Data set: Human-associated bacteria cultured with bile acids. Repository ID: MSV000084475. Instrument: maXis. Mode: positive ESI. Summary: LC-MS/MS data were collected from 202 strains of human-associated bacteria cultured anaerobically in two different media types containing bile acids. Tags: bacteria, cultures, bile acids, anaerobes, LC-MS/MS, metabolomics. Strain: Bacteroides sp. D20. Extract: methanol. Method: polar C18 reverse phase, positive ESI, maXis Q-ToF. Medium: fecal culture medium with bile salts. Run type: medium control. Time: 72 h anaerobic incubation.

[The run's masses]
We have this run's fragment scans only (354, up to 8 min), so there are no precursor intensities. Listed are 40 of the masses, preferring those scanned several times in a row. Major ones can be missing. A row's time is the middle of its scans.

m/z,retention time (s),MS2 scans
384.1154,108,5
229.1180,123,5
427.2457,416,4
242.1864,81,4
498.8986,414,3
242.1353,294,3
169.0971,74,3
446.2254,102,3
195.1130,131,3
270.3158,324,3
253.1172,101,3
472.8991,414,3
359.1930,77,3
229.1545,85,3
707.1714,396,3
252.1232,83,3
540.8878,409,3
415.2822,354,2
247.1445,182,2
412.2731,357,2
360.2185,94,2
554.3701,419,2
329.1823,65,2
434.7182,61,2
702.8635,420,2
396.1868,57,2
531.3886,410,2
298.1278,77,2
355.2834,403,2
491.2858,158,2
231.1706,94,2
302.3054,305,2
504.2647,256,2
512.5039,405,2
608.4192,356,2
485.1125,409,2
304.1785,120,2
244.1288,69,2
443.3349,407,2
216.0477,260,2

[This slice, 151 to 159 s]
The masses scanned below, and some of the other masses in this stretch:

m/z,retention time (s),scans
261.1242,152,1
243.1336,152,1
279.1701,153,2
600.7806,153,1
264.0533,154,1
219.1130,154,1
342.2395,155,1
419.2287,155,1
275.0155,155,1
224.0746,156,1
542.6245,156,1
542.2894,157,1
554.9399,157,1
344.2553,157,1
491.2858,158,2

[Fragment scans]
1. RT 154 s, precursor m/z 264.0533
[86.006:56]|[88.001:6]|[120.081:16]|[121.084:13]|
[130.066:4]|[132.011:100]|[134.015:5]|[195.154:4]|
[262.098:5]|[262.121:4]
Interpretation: Best ion formula, uncertain: C9H14NO6S+. (p = 0.71).
Annotated peaks: 132.011 C4H6NO2S+; 130.066 C9H8N+; 120.081 C8H10N+; 86.006 C3H4NS+

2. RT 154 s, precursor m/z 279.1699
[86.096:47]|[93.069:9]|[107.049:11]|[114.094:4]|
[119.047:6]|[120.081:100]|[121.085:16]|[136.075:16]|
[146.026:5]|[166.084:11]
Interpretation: Likely H-Ile-Phe, CCC(C)C(N)C(=O)NC(Cc1ccccc1)C(=O)O or a close isomer (C15H22N2O3, [M+H]+). (p = 0.80).
Annotated peaks: 136.075 C8H10NO+; 120.081 C8H10N+; 107.049 C7H7O+; 86.096 C5H12N+

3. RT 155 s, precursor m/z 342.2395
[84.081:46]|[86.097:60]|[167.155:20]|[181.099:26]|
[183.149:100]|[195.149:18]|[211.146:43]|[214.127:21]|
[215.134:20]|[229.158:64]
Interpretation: C17H32N3O4+; most likely C17H31N3O4 as [M+H]+. No structure assigned. (p = 0.77).
Possible structures for C17H31N3O4 [M+H]+ (probability): 0.21 Pro-Ile-Ile, CCC(C)C(NC(=O)C(NC(=O)C1CCCN1)C(C)CC)C(=O)O; 0.07 diprotin A, CCC(C)C(N)C(=O)N1CCCC1C(=O)NC(C(=O)O)C(C)CC; 0.05 Leu-Pro-Ile, CCC(C)C(NC(=O)C1CCCN1C(=O)C(N)CC(C)C)C(=O)O; 0.67 not listed
Annotated peaks: 195.149 C11H19N2O+; 183.149 C10H19N2O+; 86.097 C5H12N+; 84.081 C5H10N+

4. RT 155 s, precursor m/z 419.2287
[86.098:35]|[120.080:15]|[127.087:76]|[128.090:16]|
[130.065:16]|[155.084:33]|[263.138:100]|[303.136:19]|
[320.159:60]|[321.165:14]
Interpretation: Best ion formula, uncertain: C21H31N4O5+. (p = 0.57).
Annotated peaks: 320.159 C16H22N3O4+ (loss of C5H9NO); 303.136 C19H17N3O+•; 263.138 C14H19N2O3+; 130.065 C9H8N+; 127.087 C6H11N2O+

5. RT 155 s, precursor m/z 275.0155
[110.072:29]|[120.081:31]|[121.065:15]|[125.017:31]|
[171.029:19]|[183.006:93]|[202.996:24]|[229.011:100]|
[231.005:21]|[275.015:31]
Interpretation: [M+H]+ of C9H10N2O4S2, probably Cc1cc(SCC(=O)O)nc(SCC(=O)O)n1. (p = 0.72).
Possible structures for C9H10N2O4S2 [M+H]+ (probability): 0.72 Cc1cc(SCC(=O)O)nc(SCC(=O)O)n1; 0.28 not listed
Annotated peaks: 275.015 C9H11N2O4S2+ (precursor); 229.011 C8H9N2O2S2+ (loss of CH2O2); 183.006 C7H7N2S2+ (loss of C2H4O4); 171.029 C8H11S2+; 125.017 C5H5N2S+; 121.065 C8H9O+; 120.081 C8H10N+

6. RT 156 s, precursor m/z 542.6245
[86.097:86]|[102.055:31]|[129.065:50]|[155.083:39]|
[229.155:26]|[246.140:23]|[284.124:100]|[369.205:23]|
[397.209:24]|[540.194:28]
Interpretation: Small ions: 129.065 C5H9N2O2+, 102.055 C4H8NO2+, 86.097 C5H12N+. Possible markers: 86.097 (leucine or isoleucine immonium).

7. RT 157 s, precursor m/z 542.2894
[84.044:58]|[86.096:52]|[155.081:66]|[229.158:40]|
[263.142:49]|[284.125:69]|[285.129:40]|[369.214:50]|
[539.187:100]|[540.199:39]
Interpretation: Small ions: 86.096 C5H12N+, 84.044 C4H6NO+. Possible markers: 86.096 (leucine or isoleucine immonium), 84.044 (glutamate or glutamine fragment).

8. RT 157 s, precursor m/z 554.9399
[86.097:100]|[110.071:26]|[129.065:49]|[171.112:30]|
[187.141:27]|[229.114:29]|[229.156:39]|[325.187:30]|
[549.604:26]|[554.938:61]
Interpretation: Small ions: 129.065 C5H9N2O2+, 86.097 C5H12N+. Possible markers: 86.097 (leucine or isoleucine immonium).

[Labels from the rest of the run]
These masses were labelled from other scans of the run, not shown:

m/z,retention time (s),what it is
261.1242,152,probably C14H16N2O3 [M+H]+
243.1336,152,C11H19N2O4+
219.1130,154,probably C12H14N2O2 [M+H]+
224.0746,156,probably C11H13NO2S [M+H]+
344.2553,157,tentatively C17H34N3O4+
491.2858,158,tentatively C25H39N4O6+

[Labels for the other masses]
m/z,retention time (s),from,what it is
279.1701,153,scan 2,"likely H-Ile-Phe or an isomer, C15H22N2O3 [M+H]+"
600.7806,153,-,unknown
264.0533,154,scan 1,tentatively C9H14NO6S+
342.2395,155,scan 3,probably C17H31N3O4 [M+H]+
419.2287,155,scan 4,tentatively C21H31N4O5+
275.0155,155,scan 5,"likely Cc1cc(SCC(=O)O)nc(SCC(=O)O)n1, C9H10N2O4S2 [M+H]+"
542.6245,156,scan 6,unknown
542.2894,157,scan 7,unknown
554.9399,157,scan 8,unknown